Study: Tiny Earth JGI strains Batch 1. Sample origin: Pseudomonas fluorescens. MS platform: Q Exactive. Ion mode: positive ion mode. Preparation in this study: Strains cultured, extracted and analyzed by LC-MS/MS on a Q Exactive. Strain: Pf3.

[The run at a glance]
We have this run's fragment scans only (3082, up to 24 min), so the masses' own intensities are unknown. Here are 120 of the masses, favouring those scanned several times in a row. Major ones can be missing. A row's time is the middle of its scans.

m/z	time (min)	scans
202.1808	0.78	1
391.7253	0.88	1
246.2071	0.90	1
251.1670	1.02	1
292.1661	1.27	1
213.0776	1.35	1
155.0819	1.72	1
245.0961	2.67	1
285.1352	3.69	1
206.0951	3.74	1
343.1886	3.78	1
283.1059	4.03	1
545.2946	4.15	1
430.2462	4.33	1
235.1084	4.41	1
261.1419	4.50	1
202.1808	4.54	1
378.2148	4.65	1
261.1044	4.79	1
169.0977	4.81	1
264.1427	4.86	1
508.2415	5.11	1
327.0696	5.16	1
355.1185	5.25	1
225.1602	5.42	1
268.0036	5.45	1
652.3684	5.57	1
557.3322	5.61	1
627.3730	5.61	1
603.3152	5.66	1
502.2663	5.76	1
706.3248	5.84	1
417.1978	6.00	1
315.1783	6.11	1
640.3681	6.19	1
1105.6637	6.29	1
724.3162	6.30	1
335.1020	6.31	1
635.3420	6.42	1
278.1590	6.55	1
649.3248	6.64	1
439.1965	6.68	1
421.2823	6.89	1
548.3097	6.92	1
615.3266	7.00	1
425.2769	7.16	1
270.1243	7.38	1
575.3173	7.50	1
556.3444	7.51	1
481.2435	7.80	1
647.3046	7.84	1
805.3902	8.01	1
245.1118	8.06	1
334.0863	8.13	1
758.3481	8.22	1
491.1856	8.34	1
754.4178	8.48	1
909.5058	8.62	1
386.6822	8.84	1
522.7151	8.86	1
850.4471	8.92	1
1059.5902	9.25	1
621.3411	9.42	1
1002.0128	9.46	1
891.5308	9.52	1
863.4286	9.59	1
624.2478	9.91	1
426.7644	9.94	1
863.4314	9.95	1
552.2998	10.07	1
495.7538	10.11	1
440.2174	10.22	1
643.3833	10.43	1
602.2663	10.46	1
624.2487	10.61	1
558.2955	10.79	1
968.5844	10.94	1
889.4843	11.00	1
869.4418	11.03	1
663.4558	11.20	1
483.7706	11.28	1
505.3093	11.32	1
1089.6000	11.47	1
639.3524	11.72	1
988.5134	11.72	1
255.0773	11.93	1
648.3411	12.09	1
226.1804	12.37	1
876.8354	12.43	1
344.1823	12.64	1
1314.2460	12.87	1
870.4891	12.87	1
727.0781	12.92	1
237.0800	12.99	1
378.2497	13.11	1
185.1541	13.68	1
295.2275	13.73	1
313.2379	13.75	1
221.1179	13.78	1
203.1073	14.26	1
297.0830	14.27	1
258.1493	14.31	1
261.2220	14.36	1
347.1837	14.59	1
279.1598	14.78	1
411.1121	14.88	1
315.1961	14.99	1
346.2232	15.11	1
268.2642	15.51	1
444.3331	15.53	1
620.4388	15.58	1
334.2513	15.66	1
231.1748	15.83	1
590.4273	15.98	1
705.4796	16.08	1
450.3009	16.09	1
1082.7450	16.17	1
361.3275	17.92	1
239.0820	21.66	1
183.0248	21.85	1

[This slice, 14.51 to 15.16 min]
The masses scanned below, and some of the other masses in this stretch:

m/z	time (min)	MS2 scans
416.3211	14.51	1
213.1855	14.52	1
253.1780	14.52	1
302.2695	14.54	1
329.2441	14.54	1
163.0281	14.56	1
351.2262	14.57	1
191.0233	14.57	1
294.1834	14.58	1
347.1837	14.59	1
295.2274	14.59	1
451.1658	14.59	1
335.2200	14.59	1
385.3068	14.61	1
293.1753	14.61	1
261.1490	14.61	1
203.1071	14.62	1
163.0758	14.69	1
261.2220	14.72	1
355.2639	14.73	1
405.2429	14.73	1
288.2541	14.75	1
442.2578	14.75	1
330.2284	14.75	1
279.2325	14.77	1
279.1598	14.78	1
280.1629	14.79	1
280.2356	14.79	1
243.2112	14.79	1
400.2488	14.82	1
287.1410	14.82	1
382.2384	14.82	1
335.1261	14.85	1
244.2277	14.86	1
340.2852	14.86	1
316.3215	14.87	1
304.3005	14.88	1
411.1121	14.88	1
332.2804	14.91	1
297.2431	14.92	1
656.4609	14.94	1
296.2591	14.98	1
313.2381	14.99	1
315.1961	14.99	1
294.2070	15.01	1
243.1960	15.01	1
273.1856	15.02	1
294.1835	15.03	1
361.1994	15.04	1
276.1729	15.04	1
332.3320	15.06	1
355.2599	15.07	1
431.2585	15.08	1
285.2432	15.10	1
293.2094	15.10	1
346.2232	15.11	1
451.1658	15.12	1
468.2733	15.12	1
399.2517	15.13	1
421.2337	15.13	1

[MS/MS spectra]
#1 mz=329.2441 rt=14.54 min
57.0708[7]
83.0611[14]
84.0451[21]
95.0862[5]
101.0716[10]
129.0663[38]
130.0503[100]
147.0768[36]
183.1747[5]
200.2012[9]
Level 2: C17H32N2O4 | [M+H]+ | CCCCCCCCCCCC(=O)NC(CCC(N)=O)C(=O)O Chain isomers are possible.
Peaks:
- m/z 200.2012 C12H26NO+ (C5H7NO3 lost)
- m/z 183.1747 C12H23O+ (C5H10N2O3 lost)
- m/z 147.0768 C5H11N2O3+ (C12H22O lost)
- m/z 130.0503 C5H8NO3+ (C12H25NO lost)
- m/z 129.0663 C5H9N2O2+
- m/z 101.0716 C4H9N2O+
- m/z 95.0862 C7H11+
- m/z 84.0451 C4H6NO+
- m/z 83.0611 C4H7N2+
- m/z 57.0708 C4H9+

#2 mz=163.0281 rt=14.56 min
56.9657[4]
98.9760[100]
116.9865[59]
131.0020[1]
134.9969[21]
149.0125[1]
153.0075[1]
Likely inorganic or metal-containing ion. Confidence 0.80.

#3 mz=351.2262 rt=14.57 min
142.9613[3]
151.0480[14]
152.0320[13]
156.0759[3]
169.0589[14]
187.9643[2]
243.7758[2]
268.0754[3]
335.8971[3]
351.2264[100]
Comes out with scan 1, and together they fit one molecule, C17H32N2O4, as [M+H]+ there and [M+Na]+ here. The ion is then C17H32N2NaO4+.
Peaks:
- m/z 351.2264 precursor
- m/z 169.0589 C5H10N2NaO3+ (C12H22O lost)
- m/z 152.0320 C5H7NNaO3+ (C12H25NO lost)
- m/z 151.0480 C5H8N2NaO2+
Candidates for C17H32N2O4 [M+Na]+, with the chance of each:
- 5-amino-2-(dodecanoylamino)-5-oxopentanoic acid, CCCCCCCCCCCC(=O)NC(CCC(N)=O)C(=O)O: 17%
- not listed: 83%

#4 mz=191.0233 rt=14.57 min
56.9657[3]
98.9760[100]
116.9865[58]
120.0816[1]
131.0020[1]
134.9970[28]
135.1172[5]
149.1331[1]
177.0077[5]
Probably not a sample metabolite as such: calcium adduct ion, CaC5H11O5+. Confidence 0.88.

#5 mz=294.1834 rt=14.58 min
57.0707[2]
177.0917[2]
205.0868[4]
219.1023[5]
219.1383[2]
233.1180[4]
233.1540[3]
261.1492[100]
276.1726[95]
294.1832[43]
Mass differences fit H2O to 276.1726. Ranked ion formulas (unconfirmed): C18H25NNaO+, score 0.10; C13H29NO4P+, score 0.09.

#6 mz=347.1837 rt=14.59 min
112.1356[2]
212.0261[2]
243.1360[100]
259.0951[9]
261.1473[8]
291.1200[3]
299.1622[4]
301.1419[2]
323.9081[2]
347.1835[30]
Ion formula probably C18H28NaO5+. A better scan would help confirm this. Confidence 0.71.
Peaks:
- m/z 347.1835 precursor
- m/z 261.1473 C14H22NaO3+ (C4H6O2 lost)
- m/z 259.0951 C13H16NaO4+ (C5H12O lost)
- m/z 243.1360 C14H20NaO2+ (C4H8O3 lost)

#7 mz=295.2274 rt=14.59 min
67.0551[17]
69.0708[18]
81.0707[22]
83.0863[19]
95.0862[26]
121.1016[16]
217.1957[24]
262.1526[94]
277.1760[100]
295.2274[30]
Ion formula probably C18H31O3+. Confidence 0.76.
Peaks:
- m/z 295.2274 precursor
- m/z 217.1957 C16H25+ (C2H6O3 lost)
- m/z 121.1016 C9H13+ (C9H18O3 lost)
- m/z 95.0862 C7H11+
- m/z 83.0863 C6H11+
- m/z 81.0707 C6H9+
- m/z 69.0708 C5H9+
- m/z 67.0551 C5H7+

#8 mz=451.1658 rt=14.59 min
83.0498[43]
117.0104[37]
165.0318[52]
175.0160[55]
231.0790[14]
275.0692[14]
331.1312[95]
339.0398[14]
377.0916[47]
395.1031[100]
Ion formula probably C19H33O8P2+. Confidence 0.61.
Peaks:
- m/z 395.1031 C15H25O8P2+ (C4H8 lost)
- m/z 377.0916 C15H23O7P2+ (C4H10O lost)
- m/z 339.0398 C11H17O8P2+ (C8H16 lost)
- m/z 231.0790 C10H16O4P+
- m/z 175.0160 C6H8O4P+
- m/z 165.0318 C5H10O4P+
- m/z 83.0498 C5H7O+

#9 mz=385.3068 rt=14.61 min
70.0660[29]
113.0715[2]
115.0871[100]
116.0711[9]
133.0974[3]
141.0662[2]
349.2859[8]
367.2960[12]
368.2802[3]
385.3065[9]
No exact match. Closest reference: FA 16:1 amide of ornithine ([M+H]+ 369.3112), shifted by +15.9949 (+O). Likely C21H40N2O4, observed as [M+H]+. Likely change: an extra oxygen (hydroxylated or oxidized form).
Peaks:
- m/z 385.3065 precursor
- m/z 368.2802 C21H38NO4+ (NH3 lost)
- m/z 367.2960 C21H39N2O3+ (H2O lost)
- m/z 349.2859 C21H37N2O2+ (2 H2O lost)
- m/z 133.0974 C5H13N2O2+
- m/z 116.0711 C5H10NO2+
- m/z 115.0871 C5H11N2O+
- m/z 113.0715 C5H9N2O+
- m/z 70.0660 C4H8N+

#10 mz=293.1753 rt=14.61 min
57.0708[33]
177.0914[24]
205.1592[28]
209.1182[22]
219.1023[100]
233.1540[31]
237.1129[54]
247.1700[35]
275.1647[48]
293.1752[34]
Ion formula C17H25O4+; adduct and structure open. Confidence 0.97.
Peaks:
- m/z 293.1752 precursor
- m/z 275.1647 C17H23O3+ (H2O lost)
- m/z 247.1700 C16H23O2+ (CH2O2 lost)
- m/z 237.1129 C13H17O4+ (C4H8 lost)
- m/z 233.1540 C15H21O2+ (C2H4O2 lost)
- m/z 219.1023 C13H15O3+ (C4H10O lost)
- m/z 209.1182 C12H17O3+ (C5H8O lost)
- m/z 205.1592 C14H21O+ (C3H4O3 lost)
- m/z 177.0914 C11H13O2+ (C6H12O2 lost)
- m/z 57.0708 C4H9+

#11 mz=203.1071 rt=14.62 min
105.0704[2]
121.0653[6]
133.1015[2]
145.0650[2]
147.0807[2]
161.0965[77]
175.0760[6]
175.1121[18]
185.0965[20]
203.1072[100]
Ion formula C13H15O2+; adduct and structure open. Confidence 1.00.
Peaks:
- m/z 203.1072 precursor
- m/z 185.0965 C13H13O+ (H2O lost)
- m/z 175.1121 C12H15O+ (CO lost)
- m/z 175.0760 C11H11O2+ (C2H4 lost)
- m/z 161.0965 C11H13O+ (C2H2O lost)
- m/z 121.0653 C8H9O+ (C5H6O lost)

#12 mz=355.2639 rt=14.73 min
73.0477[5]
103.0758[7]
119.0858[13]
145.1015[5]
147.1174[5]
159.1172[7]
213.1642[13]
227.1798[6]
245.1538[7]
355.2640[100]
Ion formula C24H35O2+; adduct and structure open. Confidence 1.00. Class: Steroids and steroid derivatives.
Peaks:
- m/z 355.2640 precursor
- m/z 245.1538 C16H21O2+ (C8H14 lost)
- m/z 227.1798 C17H23+ (C7H12O2 lost)
- m/z 213.1642 C16H21+ (C8H14O2 lost)
- m/z 159.1172 C12H15+ (C12H20O2 lost)
- m/z 147.1174 C11H15+
- m/z 145.1015 C11H13+
- m/z 119.0858 C9H11+
- m/z 103.0758 C5H11O2+

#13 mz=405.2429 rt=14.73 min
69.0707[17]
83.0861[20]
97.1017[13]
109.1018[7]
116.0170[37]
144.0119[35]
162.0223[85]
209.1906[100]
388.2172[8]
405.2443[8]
Ion formula probably C19H37N2O5S+. Confidence 0.69. Class: Carboxylic acids and derivatives.
Peaks:
- m/z 405.2443 precursor
- m/z 388.2172 C19H34NO5S+ (NH3 lost)
- m/z 209.1906 C14H25O+ (C5H12N2O4S lost)
- m/z 162.0223 C5H8NO3S+
- m/z 144.0119 C5H6NO2S+
- m/z 116.0170 C4H6NOS+
- m/z 109.1018 C8H13+
- m/z 97.1017 C7H13+
- m/z 83.0861 C6H11+
- m/z 69.0707 C5H9+
Candidates for C19H36N2O5S [M+H]+, with the chance of each:
- CCCCCCCCCCCC(O)CC(=O)NC(CS)C(=O)NCC(=O)O (in silico): 16%
- not listed: 84%

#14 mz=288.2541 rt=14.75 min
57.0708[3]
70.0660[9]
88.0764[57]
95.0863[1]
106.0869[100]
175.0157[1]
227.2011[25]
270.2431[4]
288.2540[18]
Level 2: Lauryl diethanolamide | C16H33NO3 | [M+H]+ | CCCCCCCCCCCC(=O)N(CCO)CCO Chain isomers are possible. Class: Lipids and lipid-like molecules / Fatty Acyls.
Peaks:
- m/z 288.2540 precursor
- m/z 270.2431 C16H32NO2+ (H2O lost)
- m/z 227.2011 C14H27O2+ (C2H7NO lost)
- m/z 106.0869 C4H12NO2+ (C12H22O lost)
- m/z 88.0764 C4H10NO+
- m/z 70.0660 C4H8N+

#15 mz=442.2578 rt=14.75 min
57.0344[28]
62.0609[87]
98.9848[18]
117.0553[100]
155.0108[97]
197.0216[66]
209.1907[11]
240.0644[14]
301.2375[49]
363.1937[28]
Mass differences fit C2H8NO4P to 301.2375. Fragments with one fitting formula: 117.0553 C5H9O3+.

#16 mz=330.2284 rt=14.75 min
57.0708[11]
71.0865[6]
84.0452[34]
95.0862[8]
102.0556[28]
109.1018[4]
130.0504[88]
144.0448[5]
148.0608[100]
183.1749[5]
[M+H]+ of glutamate dodecanoic acid (C17H31NO5); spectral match. CCCCCCCCCCCC(=O)NC(CCC(=O)O)C(=O)O The spectrum does not place double bonds or branches.
Peaks:
- m/z 183.1749 C12H23O+ (C5H9NO4 lost)
- m/z 148.0608 C5H10NO4+ (C12H22O lost)
- m/z 130.0504 C5H8NO3+
- m/z 109.1018 C8H13+
- m/z 102.0556 C4H8NO2+
- m/z 95.0862 C7H11+
- m/z 84.0452 C4H6NO+
- m/z 71.0865 C5H11+
- m/z 57.0708 C4H9+

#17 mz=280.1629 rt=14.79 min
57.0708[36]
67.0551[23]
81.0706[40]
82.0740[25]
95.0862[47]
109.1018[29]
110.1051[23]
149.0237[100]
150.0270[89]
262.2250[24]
Tentatively Dibutyl phthalate, CCCCOC(=O)c1ccccc1C(=O)OCCCC or a related isomer (C16H22O4, [M+H]+). Confidence 0.62. Class: Benzene and substituted derivatives. The selected precursor is its M+1 isotope peak.

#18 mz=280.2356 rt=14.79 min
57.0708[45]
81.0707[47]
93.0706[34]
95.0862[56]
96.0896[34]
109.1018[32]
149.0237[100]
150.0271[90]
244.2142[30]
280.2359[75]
Ion formula C18H31O2+; adduct and structure open. The selected precursor is its M+1 isotope peak.

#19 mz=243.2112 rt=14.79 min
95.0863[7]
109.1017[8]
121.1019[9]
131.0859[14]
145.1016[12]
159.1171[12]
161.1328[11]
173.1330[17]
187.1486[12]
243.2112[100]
Ion formula C18H27+; adduct and structure open. Confidence 1.00.
Peaks:
- m/z 243.2112 precursor
- m/z 187.1486 C14H19+ (C4H8 lost)
- m/z 173.1330 C13H17+ (C5H10 lost)
- m/z 161.1328 C12H17+ (C6H10 lost)
- m/z 159.1171 C12H15+ (C6H12 lost)
- m/z 145.1016 C11H13+ (C7H14 lost)
- m/z 131.0859 C10H11+ (C8H16 lost)
- m/z 121.1019 C9H13+ (C9H14 lost)
- m/z 109.1017 C8H13+ (C10H14 lost)
- m/z 95.0863 C7H11+ (C11H16 lost)
Candidates for C18H28O [M+H-H2O]+, with the chance of each:
- CCC=CCC=CCC=CC=CC(O)CC=CCC (in silico): 4%
- CCC=CCC=CC=CC(O)CC=CCC=CCC (in silico): 3%
- CCC=CCC=CCC=CCC=CC=CC(O)CC (in silico): 3%
- not listed: 90%

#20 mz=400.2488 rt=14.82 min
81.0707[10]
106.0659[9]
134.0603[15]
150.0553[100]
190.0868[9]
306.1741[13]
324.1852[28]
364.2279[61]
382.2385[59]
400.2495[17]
C24H34NO4+; most likely C24H33NO4 as [M+H]+. No structure assigned. Confidence 0.85.
Peaks:
- m/z 400.2495 precursor
- m/z 382.2385 C24H32NO3+ (H2O lost)
- m/z 364.2279 C24H30NO2+ (2 H2O lost)
- m/z 190.0868 C11H12NO2+
- m/z 150.0553 C8H8NO2+
- m/z 134.0603 C8H8NO+
- m/z 106.0659 C7H8N+
- m/z 81.0707 C6H9+
Candidates for C24H33NO4 [M+H]+, with the chance of each:
- CC(=CCCC(C)=CCc1cc(C(=O)O)ccc1N)CCC=C(C)CCC(=O)O (in silico): 17%
- not listed: 83%

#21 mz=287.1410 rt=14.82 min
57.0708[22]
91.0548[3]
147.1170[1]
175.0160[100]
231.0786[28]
C14H24O4P+; most likely C14H23O4P as [M+H]+. No structure assigned. Confidence 0.99.
Peaks:
- m/z 231.0786 C10H16O4P+ (C4H8 lost)
- m/z 175.0160 C6H8O4P+ (C8H16 lost)
- m/z 57.0708 C4H9+

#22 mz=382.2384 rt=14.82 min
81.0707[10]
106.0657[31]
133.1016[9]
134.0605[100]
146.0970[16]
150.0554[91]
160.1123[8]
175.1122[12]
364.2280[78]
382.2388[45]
Elutes with scan 20, and together they fit one molecule, C24H33NO4, as [M+H]+ there and [M+H-H2O]+ here. That would make the ion C24H32NO3+.
Peaks:
- m/z 382.2388 precursor
- m/z 364.2280 C24H30NO2+ (H2O lost)
- m/z 175.1122 C12H15O+
- m/z 160.1123 C11H14N+
- m/z 150.0554 C8H8NO2+
- m/z 146.0970 C10H12N+
- m/z 134.0605 C8H8NO+
- m/z 133.1016 C10H13+
- m/z 106.0657 C7H8N+
- m/z 81.0707 C6H9+

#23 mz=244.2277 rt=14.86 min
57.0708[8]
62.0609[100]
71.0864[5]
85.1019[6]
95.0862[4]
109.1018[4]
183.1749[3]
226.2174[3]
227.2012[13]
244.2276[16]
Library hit: N-lauroylethanolamine; C14H29NO2; [M+H]+; C(CCCCCCC)CCCC(=O)NCCO. Lipid shorthand: NAE 12:0. Chain isomers are possible. Compound class: Organic nitrogen compounds / Organonitrogen compounds.
Peaks:
- m/z 244.2276 precursor
- m/z 227.2012 C14H27O2+ (NH3 lost)
- m/z 226.2174 C14H28NO+ (H2O lost)
- m/z 183.1749 C12H23O+ (C2H7NO lost)
- m/z 109.1018 C8H13+
- m/z 95.0862 C7H11+
- m/z 71.0864 C5H11+ (C9H19NO2 lost)
- m/z 62.0609 C2H8NO+ (C12H22O lost)
- m/z 57.0708 C4H9+ (C10H21NO2 lost)

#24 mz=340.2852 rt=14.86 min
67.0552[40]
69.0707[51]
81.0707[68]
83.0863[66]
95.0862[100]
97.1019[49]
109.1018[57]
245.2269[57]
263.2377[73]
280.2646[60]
Ion formula C20H38NO3+; adduct and structure open. Confidence 1.00.
Peaks:
- m/z 280.2646 C18H34NO+ (C2H4O2 lost)
- m/z 263.2377 C18H31O+ (C2H7NO2 lost)
- m/z 245.2269 C18H29+
- m/z 109.1018 C8H13+
- m/z 97.1019 C7H13+
- m/z 95.0862 C7H11+
- m/z 83.0863 C6H11+
- m/z 81.0707 C6H9+
- m/z 69.0707 C5H9+
- m/z 67.0552 C5H7+

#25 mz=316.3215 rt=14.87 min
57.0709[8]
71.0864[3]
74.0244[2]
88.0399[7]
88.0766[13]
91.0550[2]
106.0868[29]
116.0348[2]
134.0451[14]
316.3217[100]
Ion formula probably C19H42NO2+. Confidence 0.76.
Peaks:
- m/z 316.3217 precursor
- m/z 106.0868 C4H12NO2+
- m/z 88.0766 C4H10NO+
- m/z 71.0864 C5H11+
- m/z 57.0709 C4H9+

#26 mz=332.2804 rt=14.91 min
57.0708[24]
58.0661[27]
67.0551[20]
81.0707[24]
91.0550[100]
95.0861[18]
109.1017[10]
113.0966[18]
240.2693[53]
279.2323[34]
Ion formula C18H38NO4+; adduct and structure open. Confidence 0.97.
Peaks:
- m/z 279.2323 C18H31O2+ (2 H2O + NH3 lost)
- m/z 240.2693 C16H34N+ (C2H4O4 lost)
- m/z 113.0966 C7H13O+
- m/z 109.1017 C8H13+
- m/z 95.0861 C7H11+
- m/z 91.0550 C7H7+
- m/z 81.0707 C6H9+
- m/z 67.0551 C5H7+
- m/z 57.0708 C4H9+

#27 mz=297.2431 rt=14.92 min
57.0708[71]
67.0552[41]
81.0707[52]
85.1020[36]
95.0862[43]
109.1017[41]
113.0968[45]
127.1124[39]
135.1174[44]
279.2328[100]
Ion formula C18H33O3+; adduct and structure open. Confidence 1.00.
Peaks:
- m/z 279.2328 C18H31O2+ (H2O lost)
- m/z 135.1174 C10H15+ (C8H18O3 lost)
- m/z 127.1124 C8H15O+ (C10H18O2 lost)
- m/z 113.0968 C7H13O+ (C11H20O2 lost)
- m/z 109.1017 C8H13+ (C10H20O3 lost)
- m/z 95.0862 C7H11+
- m/z 85.1020 C6H13+
- m/z 81.0707 C6H9+
- m/z 67.0552 C5H7+
- m/z 57.0708 C4H9+

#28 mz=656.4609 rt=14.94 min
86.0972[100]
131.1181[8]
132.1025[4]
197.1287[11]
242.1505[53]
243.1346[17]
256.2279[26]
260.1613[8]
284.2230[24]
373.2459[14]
Ion formula probably C33H62N5O8+. Confidence 0.81.
Peaks:
- m/z 373.2459 C17H33N4O5+
- m/z 284.2230 C16H30NO3+
- m/z 260.1613 C11H22N3O4+
- m/z 256.2279 C15H30NO2+
- m/z 243.1346 C11H19N2O4+
- m/z 242.1505 C11H20N3O3+
- m/z 197.1287 C10H17N2O2+
- m/z 132.1025 C6H14NO2+
- m/z 131.1181 C6H15N2O+
- m/z 86.0972 C5H12N+

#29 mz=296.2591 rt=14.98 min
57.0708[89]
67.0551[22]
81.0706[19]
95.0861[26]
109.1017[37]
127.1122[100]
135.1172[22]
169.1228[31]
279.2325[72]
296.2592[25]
Ion formula C18H34NO2+; adduct and structure open. Confidence 0.99.
Peaks:
- m/z 296.2592 precursor
- m/z 279.2325 C18H31O2+ (NH3 lost)
- m/z 169.1228 C10H17O2+ (C8H17N lost)
- m/z 135.1172 C10H15+ (C8H19NO2 lost)
- m/z 127.1122 C8H15O+ (C10H19NO lost)
- m/z 109.1017 C8H13+ (C10H21NO2 lost)
- m/z 95.0861 C7H11+
- m/z 81.0706 C6H9+
- m/z 67.0551 C5H7+
- m/z 57.0708 C4H9+

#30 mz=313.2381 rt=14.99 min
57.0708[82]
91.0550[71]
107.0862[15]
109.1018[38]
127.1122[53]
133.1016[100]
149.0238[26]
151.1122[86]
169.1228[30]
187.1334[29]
Ion formula C18H33O4+; adduct and structure open. Confidence 0.98.
Peaks:
- m/z 187.1334 C10H19O3+ (C8H14O lost)
- m/z 169.1228 C10H17O2+ (C8H16O2 lost)
- m/z 151.1122 C10H15O+ (C8H18O3 lost)
- m/z 133.1016 C10H13+
- m/z 127.1122 C8H15O+ (C10H18O3 lost)
- m/z 109.1018 C8H13+
- m/z 107.0862 C8H11+
- m/z 91.0550 C7H7+
- m/z 57.0708 C4H9+

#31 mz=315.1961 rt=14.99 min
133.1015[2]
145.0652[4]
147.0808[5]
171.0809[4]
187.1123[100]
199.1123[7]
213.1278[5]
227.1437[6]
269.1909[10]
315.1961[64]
1,4a-dimethyl-9-oxo-7-propan-2-yl-3,4,10,10a-tetrahydro-2H-phenanthrene-1-carboxylic acid, C20H26O3, [M+H]+, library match (level 2). SMILES CC(C)c1ccc2c(c1)C(=O)CC1C(C)(C(=O)O)CCCC21C Regioisomers cannot be ruled out by MS2. Belongs to Lipids and lipid-like molecules > Prenol lipids.
Peaks:
- m/z 315.1961 precursor
- m/z 269.1909 C19H25O+ (CH2O2 lost)
- m/z 227.1437 C16H19O+ (C4H8O2 lost)
- m/z 213.1278 C15H17O+ (C5H10O2 lost)
- m/z 199.1123 C14H15O+ (C6H12O2 lost)
- m/z 187.1123 C13H15O+ (C7H12O2 lost)
- m/z 171.0809 C12H11O+ (C8H16O2 lost)
- m/z 147.0808 C10H11O+ (C10H16O2 lost)
- m/z 145.0652 C10H9O+ (C10H18O2 lost)

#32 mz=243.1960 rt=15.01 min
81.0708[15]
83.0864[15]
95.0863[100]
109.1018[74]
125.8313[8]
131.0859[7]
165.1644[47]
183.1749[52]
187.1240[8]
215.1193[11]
Ion formula C14H27O3+; adduct and structure open. Confidence 1.00.
Peaks:
- m/z 183.1749 C12H23O+ (C2H4O2 lost)
- m/z 165.1644 C12H21+ (C2H6O3 lost)
- m/z 131.0859 C10H11+
- m/z 109.1018 C8H13+ (C6H14O3 lost)
- m/z 95.0863 C7H11+ (C7H16O3 lost)
- m/z 83.0864 C6H11+ (C8H16O3 lost)
- m/z 81.0708 C6H9+ (C8H18O3 lost)
Candidates for C14H26O3 [M+H]+, with the chance of each:
- [(Z)-12-hydroxydodec-9-enyl] acetate, CC(=O)OCCCCCCCCC=CCCO: 15%
- not listed: 85%

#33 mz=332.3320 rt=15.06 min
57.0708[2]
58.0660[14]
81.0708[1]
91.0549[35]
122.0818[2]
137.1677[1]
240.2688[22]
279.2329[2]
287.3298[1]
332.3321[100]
[M]+ of C23H42N: Benzyl-dimethyl-tetradecylammonium, CCCCCCCCCCCCCC[N+](C)(C)Cc1ccccc1, or an isomer much like it. Confidence 0.95. Class: Benzene and substituted derivatives.
Peaks:
- m/z 332.3321 precursor
- m/z 240.2688 C16H34N+ (C7H8 lost)
- m/z 91.0549 C7H7+
- m/z 81.0708 C6H9+
- m/z 58.0660 C3H8N+
- m/z 57.0708 C4H9+

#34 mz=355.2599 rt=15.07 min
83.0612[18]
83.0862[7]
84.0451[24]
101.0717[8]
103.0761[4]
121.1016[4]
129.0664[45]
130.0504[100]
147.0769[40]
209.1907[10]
C19H35N2O4+; most likely C19H34N2O4 as [M+H]+. No structure assigned. Confidence 0.96. Class: Carboxylic acids and derivatives.
Peaks:
- m/z 209.1907 C14H25O+ (C5H10N2O3 lost)
- m/z 147.0769 C5H11N2O3+
- m/z 130.0504 C5H8NO3+
- m/z 129.0664 C5H9N2O2+
- m/z 101.0717 C4H9N2O+
- m/z 84.0451 C4H6NO+
- m/z 83.0862 C6H11+
- m/z 83.0612 C4H7N2+

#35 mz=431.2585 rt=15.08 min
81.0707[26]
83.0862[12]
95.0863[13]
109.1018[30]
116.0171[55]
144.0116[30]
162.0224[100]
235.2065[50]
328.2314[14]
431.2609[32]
C21H39N2O5S+; most likely C21H38N2O5S as [M+H]+. No structure assigned. Confidence 0.70.
Peaks:
- m/z 431.2609 precursor
- m/z 328.2314 C18H34NO2S+ (C3H5NO3 lost)
- m/z 235.2065 C16H27O+ (C5H12N2O4S lost)
- m/z 162.0224 C5H8NO3S+
- m/z 144.0116 C5H6NO2S+
- m/z 116.0171 C4H6NOS+
- m/z 109.1018 C8H13+
- m/z 95.0863 C7H11+
- m/z 83.0862 C6H11+
- m/z 81.0707 C6H9+

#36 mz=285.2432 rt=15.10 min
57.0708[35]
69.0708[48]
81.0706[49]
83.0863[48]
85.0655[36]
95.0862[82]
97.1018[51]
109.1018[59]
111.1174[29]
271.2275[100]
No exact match. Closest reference: Methyl 12-hydroxyoctadecanoate, CCCCCCC(O)CCCCCCCCCCC(=O)OC ([M+H]+ 315.2894), shifted by -30.0470 (-C2H6). So [M+H]+ of C17H32O3. The scaffold is a hypothesis.
Peaks:
- m/z 111.1174 C8H15+ (C9H18O3 lost)
- m/z 109.1018 C8H13+ (C9H20O3 lost)
- m/z 97.1018 C7H13+ (C10H20O3 lost)
- m/z 95.0862 C7H11+ (C10H22O3 lost)
- m/z 85.0655 C5H9O+
- m/z 83.0863 C6H11+
- m/z 81.0706 C6H9+
- m/z 69.0708 C5H9+
- m/z 57.0708 C4H9+

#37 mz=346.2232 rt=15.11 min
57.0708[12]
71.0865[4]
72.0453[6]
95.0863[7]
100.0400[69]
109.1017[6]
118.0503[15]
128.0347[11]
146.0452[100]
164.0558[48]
C17H32NO6+; most likely C17H31NO6 as [M+H]+. No structure assigned. Confidence 0.99. Class: Carboxylic acids and derivatives.
Peaks:
- m/z 164.0558 C5H10NO5+ (C12H22O lost)
- m/z 146.0452 C5H8NO4+
- m/z 128.0347 C5H6NO3+
- m/z 118.0503 C4H8NO3+
- m/z 109.1017 C8H13+
- m/z 100.0400 C4H6NO2+
- m/z 95.0863 C7H11+
- m/z 72.0453 C3H6NO+
- m/z 57.0708 C4H9+
Candidates for C17H31NO6 [M+H]+, with the chance of each:
- CCCCCCCCCCCC(=O)NC(C(=O)O)C(O)CC(=O)O (in silico): 8%
- 2-(dodecanoyloxyamino)pentanedioic acid, CCCCCCCCCCCC(=O)ONC(CCC(=O)O)C(=O)O: 4%
- not listed: 88%

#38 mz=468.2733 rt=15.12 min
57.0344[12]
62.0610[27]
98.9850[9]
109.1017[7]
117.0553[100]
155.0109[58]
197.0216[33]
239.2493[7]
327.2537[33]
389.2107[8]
A weak lead: PE 16:0, C21H42NO8P, [M+H]+. Confidence 0.62.
Peaks:
- m/z 389.2107 C19H34O6P+
- m/z 327.2537 C19H35O4+ (C2H8NO4P lost)
- m/z 197.0216 C5H10O6P+
- m/z 155.0109 C3H8O5P+
- m/z 117.0553 C5H9O3+
- m/z 109.1017 C8H13+
- m/z 98.9850 H4O4P+
- m/z 62.0610 C2H8NO+
- m/z 57.0344 C3H5O+

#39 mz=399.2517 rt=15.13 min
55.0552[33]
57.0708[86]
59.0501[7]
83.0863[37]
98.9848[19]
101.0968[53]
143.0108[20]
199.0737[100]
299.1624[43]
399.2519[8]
C18H39O7P, seen as [M+H]+; assigned to Tri(butoxyethyl)phosphate, CCCCOCCOP(=O)(OCCOCCCC)OCCOCCCC. Confidence 0.97. Class: Organic phosphoric acids and derivatives.
Peaks:
- m/z 399.2519 precursor
- m/z 299.1624 C12H28O6P+ (*OP(=O)(OCCOCCCC)OCCOCCCC)
- m/z 199.0737 C6H16O5P+
- m/z 143.0108 C2H8O5P+
- m/z 101.0968 C6H13O+ (*CCOCCCC)
- m/z 98.9848 H4O4P+
- m/z 83.0863 C6H11+
- m/z 59.0501 C3H7O+
- m/z 57.0708 C4H9+ (*CCCC)
- m/z 55.0552 C4H7+
Candidates for C18H39O7P [M+H]+, with the chance of each:
- Tri(butoxyethyl)phosphate, CCCCOCCOP(=O)(OCCOCCCC)OCCOCCCC: 97%
- not listed: 3%

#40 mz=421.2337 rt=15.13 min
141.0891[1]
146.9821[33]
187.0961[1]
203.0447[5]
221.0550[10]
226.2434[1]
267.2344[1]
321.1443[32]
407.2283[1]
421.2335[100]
Appears at about the same time as scan 39, and together they fit one molecule, C18H39O7P, as [M+H]+ there and [M+Na]+ here. The ion is then C18H39NaO7P+.
Peaks:
- m/z 421.2335 precursor
- m/z 321.1443 C12H27NaO6P+ (C6H12O lost)
- m/z 221.0550 C6H15NaO5P+
- m/z 203.0447 C6H13NaO4P+
- m/z 146.9821 C2H5NaO4P+
Candidates for C18H39O7P [M+Na]+, with the chance of each:
- Tri(butoxyethyl)phosphate, CCCCOCCOP(=O)(OCCOCCCC)OCCOCCCC: 17%
- not listed: 83%

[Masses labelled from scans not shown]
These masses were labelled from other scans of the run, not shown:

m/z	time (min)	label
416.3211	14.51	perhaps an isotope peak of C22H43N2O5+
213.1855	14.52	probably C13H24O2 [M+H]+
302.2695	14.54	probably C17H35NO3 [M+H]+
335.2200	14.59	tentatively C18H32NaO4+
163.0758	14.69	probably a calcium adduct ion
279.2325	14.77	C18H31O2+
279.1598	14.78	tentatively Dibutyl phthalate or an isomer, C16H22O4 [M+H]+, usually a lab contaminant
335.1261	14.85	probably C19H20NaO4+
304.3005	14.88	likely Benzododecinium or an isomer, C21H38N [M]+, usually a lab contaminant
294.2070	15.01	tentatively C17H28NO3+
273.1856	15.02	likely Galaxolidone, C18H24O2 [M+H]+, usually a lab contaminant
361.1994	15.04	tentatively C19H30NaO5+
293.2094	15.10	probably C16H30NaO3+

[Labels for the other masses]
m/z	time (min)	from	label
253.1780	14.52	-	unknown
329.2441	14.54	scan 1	putatively CCCCCCCCCCCC(=O)NC(CCC(N)=O)C(=O)O or an isomer, C17H32N2O4 [M+H]+
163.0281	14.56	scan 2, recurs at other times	probably an inorganic or metal-containing ion (perhaps background, or a peak's tail)
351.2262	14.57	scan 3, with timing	probably [M+Na]+ of the molecule that gives 329.2441 (putatively CCCCCCCCCCCC(=O)NC(CCC(N)=O)C(=O)O or an isomer)
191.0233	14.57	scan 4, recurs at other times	probably a calcium adduct ion (perhaps background, or a peak's tail)
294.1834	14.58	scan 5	unknown
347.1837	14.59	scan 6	tentatively C18H28NaO5+
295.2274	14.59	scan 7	tentatively C18H31O3+
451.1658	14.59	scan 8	tentatively C19H33O8P2+
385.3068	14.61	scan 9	probably C21H40N2O4 [M+H]+
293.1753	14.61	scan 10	C17H25O4+
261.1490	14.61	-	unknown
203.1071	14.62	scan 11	C13H15O2+
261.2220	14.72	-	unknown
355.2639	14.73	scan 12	C24H35O2+
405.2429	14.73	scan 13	tentatively C19H37N2O5S+
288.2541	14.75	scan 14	putatively Lauryl diethanolamide or an isomer, C16H33NO3 [M+H]+, usually a lab contaminant
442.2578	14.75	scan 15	unknown
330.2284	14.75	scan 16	putatively glutamate dodecanoic acid or an isomer, C17H31NO5 [M+H]+
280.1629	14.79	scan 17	perhaps an isotope peak of C16H23O4+
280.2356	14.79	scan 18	perhaps an isotope peak of C18H31O2+
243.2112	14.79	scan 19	C18H27+
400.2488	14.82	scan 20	probably C24H33NO4 [M+H]+
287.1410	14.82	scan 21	probably C14H23O4P [M+H]+
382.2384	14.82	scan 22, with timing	probably [M+H-H2O]+ of the molecule that gives 400.2488 (C24H33NO4)
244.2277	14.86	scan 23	putatively N-lauroylethanolamine or an isomer, C14H29NO2 [M+H]+
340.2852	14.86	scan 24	C20H38NO3+
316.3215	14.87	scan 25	tentatively C19H42NO2+
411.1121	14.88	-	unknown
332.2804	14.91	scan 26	C18H38NO4+
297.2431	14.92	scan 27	C18H33O3+
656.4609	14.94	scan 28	tentatively C33H62N5O8+
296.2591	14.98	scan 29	C18H34NO2+
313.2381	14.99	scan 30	C18H33O4+
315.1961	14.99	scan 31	putatively 1,4a-dimethyl-9-oxo-7-propan-2-yl-3,4,10,10a-tetrahydro-2H-phenanthrene-1-carboxylic acid, C20H26O3 [M+H]+
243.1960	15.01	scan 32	C14H27O3+
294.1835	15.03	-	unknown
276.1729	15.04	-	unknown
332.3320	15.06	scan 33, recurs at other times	Benzyl-dimethyl-tetradecylammonium or an isomer, C23H42N [M]+, usually a lab contaminant (perhaps background, or a peak's tail)
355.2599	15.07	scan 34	probably C19H34N2O4 [M+H]+
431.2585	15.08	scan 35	probably C21H38N2O5S [M+H]+
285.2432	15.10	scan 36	probably C17H32O3 [M+H]+
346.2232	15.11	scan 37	probably C17H31NO6 [M+H]+
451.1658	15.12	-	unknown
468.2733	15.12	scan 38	tentatively PE 16:0, C21H42NO8P [M+H]+
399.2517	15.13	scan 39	Tri(butoxyethyl)phosphate, C18H39O7P [M+H]+, usually a lab contaminant
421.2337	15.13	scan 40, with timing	probably [M+Na]+ of the molecule that gives 399.2517 (Tri(butoxyethyl)phosphate), usually a lab contaminant

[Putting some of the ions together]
- At 14.54 min, 2 masses probably come from one molecule, putatively CCCCCCCCCCCC(=O)NC(CCC(N)=O)C(=O)O or an isomer (C17H32N2O4): 329.2441 [M+H]+ and 351.2262 [M+Na]+.
- At 14.82 min, 2 masses probably come from one molecule, C24H33NO4: 400.2488 [M+H]+ and 382.2384 [M+H-H2O]+.
- At 15.13 min, 2 masses probably come from one molecule, Tri(butoxyethyl)phosphate (C18H39O7P), usually a lab contaminant: 399.2517 [M+H]+ and 421.2337 [M+Na]+.